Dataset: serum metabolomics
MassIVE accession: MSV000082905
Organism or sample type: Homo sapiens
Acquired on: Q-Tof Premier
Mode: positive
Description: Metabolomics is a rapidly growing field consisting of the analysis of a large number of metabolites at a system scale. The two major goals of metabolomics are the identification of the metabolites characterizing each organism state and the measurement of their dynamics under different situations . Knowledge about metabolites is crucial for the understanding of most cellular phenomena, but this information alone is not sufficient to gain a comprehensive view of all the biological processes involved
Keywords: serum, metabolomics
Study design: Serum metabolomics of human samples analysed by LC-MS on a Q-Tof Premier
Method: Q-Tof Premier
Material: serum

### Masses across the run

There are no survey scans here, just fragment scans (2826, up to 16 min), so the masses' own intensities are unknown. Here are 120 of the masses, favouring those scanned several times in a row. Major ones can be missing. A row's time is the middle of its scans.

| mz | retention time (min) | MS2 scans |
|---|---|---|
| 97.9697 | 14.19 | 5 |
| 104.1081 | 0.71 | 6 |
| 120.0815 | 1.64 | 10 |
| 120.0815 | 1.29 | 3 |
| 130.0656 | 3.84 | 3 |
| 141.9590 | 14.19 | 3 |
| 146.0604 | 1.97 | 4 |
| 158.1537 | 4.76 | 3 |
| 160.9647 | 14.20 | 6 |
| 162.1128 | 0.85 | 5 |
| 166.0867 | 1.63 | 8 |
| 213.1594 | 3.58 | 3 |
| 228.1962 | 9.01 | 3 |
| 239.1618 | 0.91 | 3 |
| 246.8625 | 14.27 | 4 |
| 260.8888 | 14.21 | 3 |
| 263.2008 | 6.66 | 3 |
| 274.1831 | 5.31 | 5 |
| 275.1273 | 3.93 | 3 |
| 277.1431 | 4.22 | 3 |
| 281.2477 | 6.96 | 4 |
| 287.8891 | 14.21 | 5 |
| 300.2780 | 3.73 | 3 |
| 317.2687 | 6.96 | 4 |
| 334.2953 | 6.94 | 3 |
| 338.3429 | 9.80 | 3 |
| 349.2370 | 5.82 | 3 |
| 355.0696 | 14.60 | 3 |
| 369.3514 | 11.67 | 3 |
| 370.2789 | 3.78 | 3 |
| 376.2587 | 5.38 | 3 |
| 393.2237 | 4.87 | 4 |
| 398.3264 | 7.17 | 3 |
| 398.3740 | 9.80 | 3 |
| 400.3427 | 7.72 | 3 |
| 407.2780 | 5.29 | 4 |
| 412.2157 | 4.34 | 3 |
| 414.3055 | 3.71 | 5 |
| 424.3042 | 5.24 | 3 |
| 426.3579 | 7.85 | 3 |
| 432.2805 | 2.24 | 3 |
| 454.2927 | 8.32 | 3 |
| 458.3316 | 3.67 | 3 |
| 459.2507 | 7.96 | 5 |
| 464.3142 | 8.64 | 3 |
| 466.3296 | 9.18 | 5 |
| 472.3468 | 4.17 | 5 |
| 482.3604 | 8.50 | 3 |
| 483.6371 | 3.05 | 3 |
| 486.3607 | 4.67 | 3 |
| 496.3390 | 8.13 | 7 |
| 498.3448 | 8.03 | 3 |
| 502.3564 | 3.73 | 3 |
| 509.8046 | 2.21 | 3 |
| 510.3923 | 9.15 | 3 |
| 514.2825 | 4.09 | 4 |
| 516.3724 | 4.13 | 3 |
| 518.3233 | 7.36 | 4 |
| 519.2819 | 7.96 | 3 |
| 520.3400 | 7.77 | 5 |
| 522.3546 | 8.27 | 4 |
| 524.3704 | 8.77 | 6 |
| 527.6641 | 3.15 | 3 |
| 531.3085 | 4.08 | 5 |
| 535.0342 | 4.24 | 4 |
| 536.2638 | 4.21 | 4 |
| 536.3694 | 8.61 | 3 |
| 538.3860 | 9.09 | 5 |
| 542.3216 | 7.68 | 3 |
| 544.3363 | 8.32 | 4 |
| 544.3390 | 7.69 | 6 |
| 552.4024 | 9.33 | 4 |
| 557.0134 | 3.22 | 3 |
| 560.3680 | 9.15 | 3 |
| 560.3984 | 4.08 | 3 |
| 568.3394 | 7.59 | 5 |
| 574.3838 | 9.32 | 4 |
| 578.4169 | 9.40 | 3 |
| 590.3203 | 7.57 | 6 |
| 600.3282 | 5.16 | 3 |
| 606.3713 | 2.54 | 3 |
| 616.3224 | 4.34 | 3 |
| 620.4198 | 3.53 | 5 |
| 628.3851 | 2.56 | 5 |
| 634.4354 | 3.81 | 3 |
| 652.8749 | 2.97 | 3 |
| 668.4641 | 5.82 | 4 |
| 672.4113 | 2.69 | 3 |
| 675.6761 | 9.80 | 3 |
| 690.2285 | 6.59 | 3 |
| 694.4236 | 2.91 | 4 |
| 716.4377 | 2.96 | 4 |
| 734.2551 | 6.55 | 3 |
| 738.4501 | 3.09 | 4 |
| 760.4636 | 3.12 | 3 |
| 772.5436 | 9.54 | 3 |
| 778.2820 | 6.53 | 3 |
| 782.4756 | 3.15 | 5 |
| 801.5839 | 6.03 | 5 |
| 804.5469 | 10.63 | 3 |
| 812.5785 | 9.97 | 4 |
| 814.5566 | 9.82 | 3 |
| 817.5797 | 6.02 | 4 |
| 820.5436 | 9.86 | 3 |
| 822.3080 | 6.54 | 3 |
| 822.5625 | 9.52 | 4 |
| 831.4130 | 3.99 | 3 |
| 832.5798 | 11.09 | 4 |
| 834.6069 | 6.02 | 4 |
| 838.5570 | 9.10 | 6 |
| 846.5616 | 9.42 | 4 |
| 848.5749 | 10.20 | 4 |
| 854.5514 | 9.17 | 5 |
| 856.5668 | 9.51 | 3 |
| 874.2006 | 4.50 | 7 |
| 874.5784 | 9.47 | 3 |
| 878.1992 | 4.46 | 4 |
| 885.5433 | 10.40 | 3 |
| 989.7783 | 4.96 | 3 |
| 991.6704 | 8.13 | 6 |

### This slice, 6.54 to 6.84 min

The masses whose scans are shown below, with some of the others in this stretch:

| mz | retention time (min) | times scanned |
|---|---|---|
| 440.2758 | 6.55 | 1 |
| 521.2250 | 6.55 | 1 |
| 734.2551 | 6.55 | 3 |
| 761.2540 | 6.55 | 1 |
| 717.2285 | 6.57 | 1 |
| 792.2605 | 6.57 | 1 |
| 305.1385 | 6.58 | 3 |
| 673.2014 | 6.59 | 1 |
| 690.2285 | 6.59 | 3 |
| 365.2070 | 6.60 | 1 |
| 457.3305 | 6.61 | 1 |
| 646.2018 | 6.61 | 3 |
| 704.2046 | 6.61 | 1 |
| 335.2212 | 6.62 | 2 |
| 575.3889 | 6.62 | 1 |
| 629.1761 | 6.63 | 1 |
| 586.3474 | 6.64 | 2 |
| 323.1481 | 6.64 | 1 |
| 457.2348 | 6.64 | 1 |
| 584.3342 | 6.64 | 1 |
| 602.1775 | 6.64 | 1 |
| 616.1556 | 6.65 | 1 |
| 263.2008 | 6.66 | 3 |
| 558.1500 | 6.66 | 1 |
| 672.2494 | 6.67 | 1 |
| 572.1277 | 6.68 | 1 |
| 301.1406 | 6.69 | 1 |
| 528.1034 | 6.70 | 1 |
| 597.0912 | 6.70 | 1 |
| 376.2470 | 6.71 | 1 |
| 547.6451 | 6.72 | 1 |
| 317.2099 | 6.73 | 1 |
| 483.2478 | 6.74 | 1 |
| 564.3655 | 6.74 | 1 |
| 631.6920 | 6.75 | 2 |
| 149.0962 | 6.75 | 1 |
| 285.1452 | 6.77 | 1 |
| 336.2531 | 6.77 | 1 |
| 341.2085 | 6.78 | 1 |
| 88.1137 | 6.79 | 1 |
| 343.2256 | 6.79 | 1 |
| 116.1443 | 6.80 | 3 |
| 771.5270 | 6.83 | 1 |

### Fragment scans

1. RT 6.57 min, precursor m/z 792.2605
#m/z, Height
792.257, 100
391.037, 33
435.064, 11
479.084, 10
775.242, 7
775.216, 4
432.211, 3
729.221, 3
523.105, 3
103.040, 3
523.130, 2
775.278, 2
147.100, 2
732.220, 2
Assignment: Precursor loses NH3 to 775.242. Low-mass fragments fit 103.040 C4H7O3+. No formula scored well. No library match.

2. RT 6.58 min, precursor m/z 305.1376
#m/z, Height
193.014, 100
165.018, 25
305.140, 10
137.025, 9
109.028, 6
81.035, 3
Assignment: Best ion formula, uncertain: C17H21O5+.
Fragment ions:
  109.028 = C6H5O2+
  137.025 = C7H5O3+
  165.018 = C8H5O4+
  193.014 = C9H5O5+
  305.140 = precursor

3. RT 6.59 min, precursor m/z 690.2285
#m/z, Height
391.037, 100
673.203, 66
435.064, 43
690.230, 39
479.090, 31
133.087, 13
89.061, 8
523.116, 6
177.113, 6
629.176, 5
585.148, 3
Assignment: Precursor loses NH3 to 673.203. Low-mass fragments fit 89.061 C4H9O2+. Candidate ion formulas, none certain: C35H36N3O12+ 0.20; C29H40NO18+ 0.10. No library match.

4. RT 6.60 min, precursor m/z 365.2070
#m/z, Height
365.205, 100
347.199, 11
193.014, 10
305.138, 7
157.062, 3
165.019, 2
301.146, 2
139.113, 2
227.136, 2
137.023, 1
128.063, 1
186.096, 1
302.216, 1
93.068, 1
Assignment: Precursor loses H2O to 347.199. Candidate ion formulas, none certain: C19H29N2O5+ 0.83. The first would be C19H28N2O5 as [M+H]+. If C19H29N2O5+: fragments: 347.199 C19H27N2O4+, 305.138 C17H21O5+, 301.146 C18H21O4+, 193.014 C9H5O5+, 165.019 C8H5O4+, 157.062 C6H9N2O3+, 139.113 C9H15O+, 137.023 C7H5O3+. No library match.

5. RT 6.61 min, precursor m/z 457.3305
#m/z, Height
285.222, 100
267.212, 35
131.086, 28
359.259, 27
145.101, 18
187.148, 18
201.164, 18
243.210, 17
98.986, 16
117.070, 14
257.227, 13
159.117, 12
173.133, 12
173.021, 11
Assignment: Best ion formula, uncertain: C29H45O4+.
Fragment ions:
  117.070 = C9H9+
  131.086 = C10H11+
  145.101 = C11H13+
  159.117 = C12H15+
  173.133 = C13H17+
  187.148 = C14H19+
  201.164 = C15H21+
  243.210 = C18H27+
  257.227 = C19H29+
  267.212 = C20H27+
  285.222 = C20H29O+
  359.259 = C23H35O3+

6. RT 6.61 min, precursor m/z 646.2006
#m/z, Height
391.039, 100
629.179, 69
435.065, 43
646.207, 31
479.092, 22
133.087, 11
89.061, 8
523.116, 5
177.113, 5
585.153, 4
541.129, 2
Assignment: Precursor loses NH3 to 629.179. Low-mass fragments fit 89.061 C4H9O2+. No formula scored well. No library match.

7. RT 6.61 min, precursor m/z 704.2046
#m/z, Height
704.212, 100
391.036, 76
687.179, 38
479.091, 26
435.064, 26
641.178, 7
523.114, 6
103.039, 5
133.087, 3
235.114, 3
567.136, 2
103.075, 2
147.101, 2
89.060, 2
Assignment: Precursor loses NH3 to 687.179. Low-mass fragments fit 103.039 C4H7O3+. Candidate ion formulas, none certain: C29H38NO19+ 0.33; C35H34N3O13+ 0.11. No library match.

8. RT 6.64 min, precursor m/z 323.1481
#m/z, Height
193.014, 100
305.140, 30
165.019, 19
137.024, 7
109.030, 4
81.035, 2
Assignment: C17H23O6+; most likely C17H22O6 as [M+H]+. No structure assigned.
Fragment ions:
  109.030 = C6H5O2+
  137.024 = C7H5O3+
  165.019 = C8H5O4+
  193.014 = C9H5O5+
  305.140 = C17H21O5+
Structure candidates for C17H22O6 [M+H]+, most likely first:
  4-(2-ethylhexoxycarbonyl)benzene-1,3-dicarboxylic acid, CCCCC(CC)COC(=O)c1ccc(C(=O)O)cc1C(=O)O, p=0.15
  4-octoxycarbonylphthalic acid, CCCCCCCCOC(=O)c1ccc(C(=O)O)c(C(=O)O)c1, p=0.05
  6-octoxycarbonyl-1,3-benzodioxole-5-carboxylic acid, CCCCCCCCOC(=O)c1cc2c(cc1C(=O)O)OCO2, p=0.04
  not listed, p=0.76

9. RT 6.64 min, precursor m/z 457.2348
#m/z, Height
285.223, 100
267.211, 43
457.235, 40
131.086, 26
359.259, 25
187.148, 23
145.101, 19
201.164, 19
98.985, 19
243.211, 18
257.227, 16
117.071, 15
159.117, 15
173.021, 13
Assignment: A weak lead: LPA 20:5, C23H37O7P, [M+H]+.
Fragment ions:
  98.985 = H4O4P+
  117.071 = C9H9+
  131.086 = C10H11+
  145.101 = C11H13+
  159.117 = C12H15+
  173.021 = C3H10O6P+
  187.148 = C14H19+
  201.164 = C15H21+
  243.211 = C18H27+
  257.227 = C19H29+
  285.223 = C20H29O+
  359.259 = C23H35O3+
  457.235 = precursor

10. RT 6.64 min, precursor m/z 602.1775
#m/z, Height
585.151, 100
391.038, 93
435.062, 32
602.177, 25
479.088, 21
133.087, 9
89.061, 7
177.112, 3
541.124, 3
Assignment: Low-mass fragments fit 89.061 C4H9O2+. No formula scored well. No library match.

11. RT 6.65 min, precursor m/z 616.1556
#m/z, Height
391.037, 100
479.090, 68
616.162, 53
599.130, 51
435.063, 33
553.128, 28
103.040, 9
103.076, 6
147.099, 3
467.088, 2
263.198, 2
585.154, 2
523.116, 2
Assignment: Precursor loses NH3 to 599.130. Low-mass fragments fit 103.040 C4H7O3+. Candidate ion formulas, none certain: C31H26N3O11+ 0.27. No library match.

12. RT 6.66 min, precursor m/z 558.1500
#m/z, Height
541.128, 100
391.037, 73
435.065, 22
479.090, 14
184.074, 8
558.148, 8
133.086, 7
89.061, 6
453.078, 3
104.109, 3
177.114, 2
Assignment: Precursor loses NH3 to 541.128. Low-mass fragments fit 89.061 C4H9O2+. No formula scored well. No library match.

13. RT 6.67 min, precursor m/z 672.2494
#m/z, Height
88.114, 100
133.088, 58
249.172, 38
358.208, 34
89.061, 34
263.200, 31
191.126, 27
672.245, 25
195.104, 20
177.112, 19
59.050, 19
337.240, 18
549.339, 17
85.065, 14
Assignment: Low-mass fragments fit 89.061 C4H9O2+, 59.050 C3H7O+. Commonly read as 89.061 (polyethylene glycol unit), though other structures fit. No formula scored well. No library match.

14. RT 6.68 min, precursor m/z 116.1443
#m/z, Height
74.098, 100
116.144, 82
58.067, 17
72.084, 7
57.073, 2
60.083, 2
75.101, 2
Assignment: Best ion formula, uncertain: C7H18N+. A better scan would help confirm this. Some main peaks are unassigned, so the spectrum may be mixed.

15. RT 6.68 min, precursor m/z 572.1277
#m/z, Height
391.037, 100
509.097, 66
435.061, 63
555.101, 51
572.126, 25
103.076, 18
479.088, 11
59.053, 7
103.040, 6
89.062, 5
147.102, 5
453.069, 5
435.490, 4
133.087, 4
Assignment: Precursor loses NH3 to 555.101. Candidate ion formulas, none certain: C20H30NO16S+ 0.42; C29H22N3O10+ 0.21. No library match.

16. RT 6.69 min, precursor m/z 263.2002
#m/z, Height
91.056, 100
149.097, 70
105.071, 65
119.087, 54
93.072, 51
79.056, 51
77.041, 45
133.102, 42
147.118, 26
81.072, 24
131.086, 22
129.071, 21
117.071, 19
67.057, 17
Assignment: The ion is C17H27O2+.
Fragment ions:
  93.072 = C7H9+
  105.071 = C8H9+
  117.071 = C9H9+
  119.087 = C9H11+
  129.071 = C10H9+
  131.086 = C10H11+
  133.102 = C10H13+
  147.118 = C11H15+
  149.097 = C10H13O+

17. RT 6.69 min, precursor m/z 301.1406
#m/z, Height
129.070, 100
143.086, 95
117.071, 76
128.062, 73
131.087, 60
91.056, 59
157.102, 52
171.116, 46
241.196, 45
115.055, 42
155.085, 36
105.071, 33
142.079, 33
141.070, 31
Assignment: C16H22NaO4+; most likely C16H22O4 as [M+Na]+. No structure assigned.
Fragment ions:
  91.056 = C7H7+
  105.071 = C8H9+
  115.055 = C9H7+
  117.071 = C9H9+
  129.070 = C10H9+
  131.087 = C10H11+
  141.070 = C11H9+
  143.086 = C11H11+
  157.102 = C12H13+

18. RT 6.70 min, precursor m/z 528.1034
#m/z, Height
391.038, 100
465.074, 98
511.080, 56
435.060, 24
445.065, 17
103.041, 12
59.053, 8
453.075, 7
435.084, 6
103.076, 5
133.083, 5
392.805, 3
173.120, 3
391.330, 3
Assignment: Precursor loses NH3 to 511.080. Candidate ion formulas, none certain: C27H18N3O9+ 0.29. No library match.

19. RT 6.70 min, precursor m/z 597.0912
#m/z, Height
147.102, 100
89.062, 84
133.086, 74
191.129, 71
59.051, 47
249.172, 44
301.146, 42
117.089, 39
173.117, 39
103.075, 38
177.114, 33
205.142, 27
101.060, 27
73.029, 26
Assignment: Low-mass fragments fit 73.029 C3H5O2+. No formula scored well. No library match.

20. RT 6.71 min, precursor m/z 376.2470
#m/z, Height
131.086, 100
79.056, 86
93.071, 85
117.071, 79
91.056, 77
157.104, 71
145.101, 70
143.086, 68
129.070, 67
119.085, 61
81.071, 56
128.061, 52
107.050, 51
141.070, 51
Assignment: The ion is C22H34NO4+.
Fragment ions:
  81.071 = C6H9+
  91.056 = C7H7+
  93.071 = C7H9+
  107.050 = C7H7O+
  117.071 = C9H9+
  119.085 = C9H11+
  129.070 = C10H9+
  131.086 = C10H11+
  141.070 = C11H9+
  143.086 = C11H11+
  145.101 = C11H13+

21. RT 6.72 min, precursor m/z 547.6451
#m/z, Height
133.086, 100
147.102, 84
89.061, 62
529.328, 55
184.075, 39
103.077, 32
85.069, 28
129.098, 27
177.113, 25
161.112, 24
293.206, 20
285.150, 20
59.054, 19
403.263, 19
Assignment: Low-mass fragments fit 89.061 C4H9O2+. Commonly read as 89.061 (polyethylene glycol unit), though other structures fit. No formula scored well. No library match.

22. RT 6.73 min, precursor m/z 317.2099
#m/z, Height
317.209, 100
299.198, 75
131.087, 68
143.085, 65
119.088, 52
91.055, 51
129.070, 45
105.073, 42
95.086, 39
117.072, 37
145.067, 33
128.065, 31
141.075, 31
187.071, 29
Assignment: Low-mass fragments fit 131.087 C10H11+, 95.086 C7H11+, 91.055 C7H7+. Commonly read as 91.055 (benzyl or tropylium), though other structures fit. No formula scored well. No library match.

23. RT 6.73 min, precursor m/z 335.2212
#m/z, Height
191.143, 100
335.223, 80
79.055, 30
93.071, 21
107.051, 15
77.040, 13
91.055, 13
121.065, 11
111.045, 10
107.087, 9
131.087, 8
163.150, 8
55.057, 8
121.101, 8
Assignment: Best ion formula, uncertain: C20H31O4+.
Fragment ions:
  77.040 = C6H5+
  79.055 = C6H7+
  91.055 = C7H7+
  93.071 = C7H9+
  107.087 = C8H11+
  111.045 = C6H7O2+
  121.065 = C8H9O+
  121.101 = C9H13+
  131.087 = C10H11+
  163.150 = C12H19+
  191.143 = C13H19O+
  335.223 = precursor

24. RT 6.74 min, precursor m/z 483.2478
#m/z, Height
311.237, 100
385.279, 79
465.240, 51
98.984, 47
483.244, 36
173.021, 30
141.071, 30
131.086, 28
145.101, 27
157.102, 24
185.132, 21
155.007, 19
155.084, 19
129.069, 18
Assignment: A weak lead: LPA 22:6, C25H39O7P, [M+H]+.
Fragment ions:
  98.984 = H4O4P+
  129.069 = C10H9+
  131.086 = C10H11+
  141.071 = C11H9+
  145.101 = C11H13+
  155.084 = C5H16O3P+
  157.102 = C12H13+
  173.021 = C3H10O6P+
  185.132 = C14H17+
  465.240 = C25H38O6P+

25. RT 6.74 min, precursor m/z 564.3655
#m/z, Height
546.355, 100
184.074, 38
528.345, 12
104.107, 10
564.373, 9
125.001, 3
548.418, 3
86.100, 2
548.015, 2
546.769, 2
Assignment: Probably PC 20:1, C28H54NO8P, as [M+H]+.
Fragment ions:
  104.107 = C5H14NO+
  184.074 = C5H15NO4P+
  528.345 = C28H51NO6P+
  546.355 = C28H53NO7P+
  564.373 = precursor

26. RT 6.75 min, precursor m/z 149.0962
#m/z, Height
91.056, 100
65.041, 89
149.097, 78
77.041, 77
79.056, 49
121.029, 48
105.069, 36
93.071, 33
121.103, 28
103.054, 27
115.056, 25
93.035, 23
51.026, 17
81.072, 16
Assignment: The ion is C10H13O+. Some main peaks are unassigned, so the spectrum may be mixed.

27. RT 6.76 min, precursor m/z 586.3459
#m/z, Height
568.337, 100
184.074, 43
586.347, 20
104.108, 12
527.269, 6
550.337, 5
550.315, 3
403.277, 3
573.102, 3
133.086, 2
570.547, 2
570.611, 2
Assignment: Probably PC 20:1, C28H54NO8P, as [M+Na]+. Another ion of the same compound would help confirm this.
Fragment ions:
  104.108 = C5H14NO+
  568.337 = C28H52NNaO7P+
  586.347 = precursor

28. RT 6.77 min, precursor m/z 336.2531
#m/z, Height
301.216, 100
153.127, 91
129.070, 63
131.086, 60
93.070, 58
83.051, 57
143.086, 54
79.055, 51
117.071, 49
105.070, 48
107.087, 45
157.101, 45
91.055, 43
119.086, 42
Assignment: Best ion formula, uncertain: C20H34NO3+.
Fragment ions:
  79.055 = C6H7+
  91.055 = C7H7+
  93.070 = C7H9+
  105.070 = C8H9+
  107.087 = C8H11+
  117.071 = C9H9+
  119.086 = C9H11+
  129.070 = C10H9+
  131.086 = C10H11+
  143.086 = C11H11+
  153.127 = C10H17O+
  157.101 = C12H13+
  301.216 = C20H29O2+

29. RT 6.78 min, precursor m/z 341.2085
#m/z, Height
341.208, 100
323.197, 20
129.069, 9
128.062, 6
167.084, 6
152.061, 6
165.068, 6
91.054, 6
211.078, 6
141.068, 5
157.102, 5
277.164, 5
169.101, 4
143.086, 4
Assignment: Candidate ion formulas, none certain: C15H34O6P+ 0.56; C20H30NaO3+ 0.19. The first would be C15H33O6P as [M+H]+. If C15H34O6P+: assigned product ions: 323.197 C15H32O5P+, 169.101 C13H13+, 167.084 C6H16O3P+, 165.068 C6H14O3P+, 157.102 C12H13+, 143.086 C11H11+, 141.068 C4H14O3P+, 129.069 C10H9+, 91.054 C7H7+. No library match.

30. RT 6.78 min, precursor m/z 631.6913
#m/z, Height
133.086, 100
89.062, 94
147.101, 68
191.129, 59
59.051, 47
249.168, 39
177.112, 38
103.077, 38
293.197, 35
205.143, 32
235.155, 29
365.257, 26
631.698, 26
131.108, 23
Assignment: Low-mass fragments fit 131.108 C7H15O2+. No formula scored well. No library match.

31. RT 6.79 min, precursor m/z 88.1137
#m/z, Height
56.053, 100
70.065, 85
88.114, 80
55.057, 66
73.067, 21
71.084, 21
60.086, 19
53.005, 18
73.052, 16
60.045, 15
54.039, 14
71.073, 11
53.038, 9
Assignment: No formula scored well. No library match.

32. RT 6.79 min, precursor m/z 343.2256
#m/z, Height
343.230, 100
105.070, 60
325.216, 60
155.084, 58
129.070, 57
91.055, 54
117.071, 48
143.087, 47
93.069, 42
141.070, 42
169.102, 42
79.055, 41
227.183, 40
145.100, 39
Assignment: The ion is C22H31O3+.
Fragment ions:
  79.055 = C6H7+
  91.055 = C7H7+
  93.069 = C7H9+
  105.070 = C8H9+
  117.071 = C9H9+
  129.070 = C10H9+
  141.070 = C11H9+
  143.087 = C11H11+
  169.102 = C13H13+
  325.216 = C22H29O2+
  343.230 = precursor
Structure candidates for C22H32O4 [M+H-H2O]+, most likely first:
  Iloprost, CC#CCC(C)C(O)C=CC1C(O)CC2CC(=CCCCC(=O)O)CC21, p=0.48
  not listed, p=0.52

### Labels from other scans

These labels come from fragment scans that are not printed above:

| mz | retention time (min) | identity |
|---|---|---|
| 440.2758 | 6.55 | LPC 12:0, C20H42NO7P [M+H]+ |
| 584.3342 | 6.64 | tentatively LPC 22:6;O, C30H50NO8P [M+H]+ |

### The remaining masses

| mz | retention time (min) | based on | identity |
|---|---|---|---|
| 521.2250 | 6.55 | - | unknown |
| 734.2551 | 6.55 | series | probably a PEG-type polymer or detergent, in a series 44.026 Da apart in neutral mass |
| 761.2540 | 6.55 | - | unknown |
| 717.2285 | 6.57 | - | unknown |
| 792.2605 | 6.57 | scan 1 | unknown |
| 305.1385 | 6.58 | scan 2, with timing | probably [M+H-H2O]+ of the molecule that gives 323.1481 (C17H22O6) |
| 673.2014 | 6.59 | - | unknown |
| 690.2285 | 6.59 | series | probably a PEG-type polymer or detergent, in a series 44.026 Da apart in neutral mass |
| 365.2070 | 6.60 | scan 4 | unknown |
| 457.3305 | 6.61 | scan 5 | tentatively C29H45O4+ |
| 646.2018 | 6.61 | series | probably a PEG-type polymer or detergent, in a series 44.026 Da apart in neutral mass |
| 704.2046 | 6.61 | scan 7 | unknown |
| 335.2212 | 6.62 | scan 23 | tentatively C20H31O4+ |
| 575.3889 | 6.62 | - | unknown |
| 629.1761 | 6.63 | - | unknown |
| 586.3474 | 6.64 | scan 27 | likely PC 20:1, C28H54NO8P [M+Na]+ |
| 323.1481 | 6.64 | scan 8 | probably C17H22O6 [M+H]+ |
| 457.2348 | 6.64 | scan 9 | tentatively LPA 20:5, C23H37O7P [M+H]+ |
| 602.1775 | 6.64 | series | probably a PEG-type polymer or detergent, in a series 44.026 Da apart in neutral mass |
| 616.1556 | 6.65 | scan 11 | unknown |
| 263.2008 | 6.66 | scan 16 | C17H27O2+ |
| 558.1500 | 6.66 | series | probably a PEG-type polymer or detergent, in a series 44.026 Da apart in neutral mass |
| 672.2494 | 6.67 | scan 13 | unknown |
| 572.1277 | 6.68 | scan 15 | unknown |
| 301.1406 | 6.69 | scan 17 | probably C16H22O4 [M+Na]+ |
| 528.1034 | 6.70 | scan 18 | unknown |
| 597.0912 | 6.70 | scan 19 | unknown |
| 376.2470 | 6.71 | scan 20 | C22H34NO4+ |
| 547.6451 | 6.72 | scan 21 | unknown |
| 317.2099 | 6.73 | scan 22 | unknown |
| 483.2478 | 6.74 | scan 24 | tentatively LPA 22:6, C25H39O7P [M+H]+ |
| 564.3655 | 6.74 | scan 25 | likely PC 20:1, C28H54NO8P [M+H]+ |
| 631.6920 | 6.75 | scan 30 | unknown |
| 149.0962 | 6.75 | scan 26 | probably C10H13O+ (the spectrum may be mixed) |
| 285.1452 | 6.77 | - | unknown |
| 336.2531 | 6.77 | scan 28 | tentatively C20H34NO3+ |
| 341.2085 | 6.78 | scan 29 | unknown |
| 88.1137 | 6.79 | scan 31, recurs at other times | unknown (perhaps background, or a peak's tail) |
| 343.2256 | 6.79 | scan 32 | C22H31O3+ |
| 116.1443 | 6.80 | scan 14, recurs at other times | tentatively C7H18N+ (the spectrum may be mixed) (perhaps background, or a peak's tail) |
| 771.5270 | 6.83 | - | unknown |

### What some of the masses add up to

- At 6.64 min, 2 masses probably come from one molecule, C17H22O6: 323.1481 [M+H]+ and 305.1385 [M+H-H2O]+.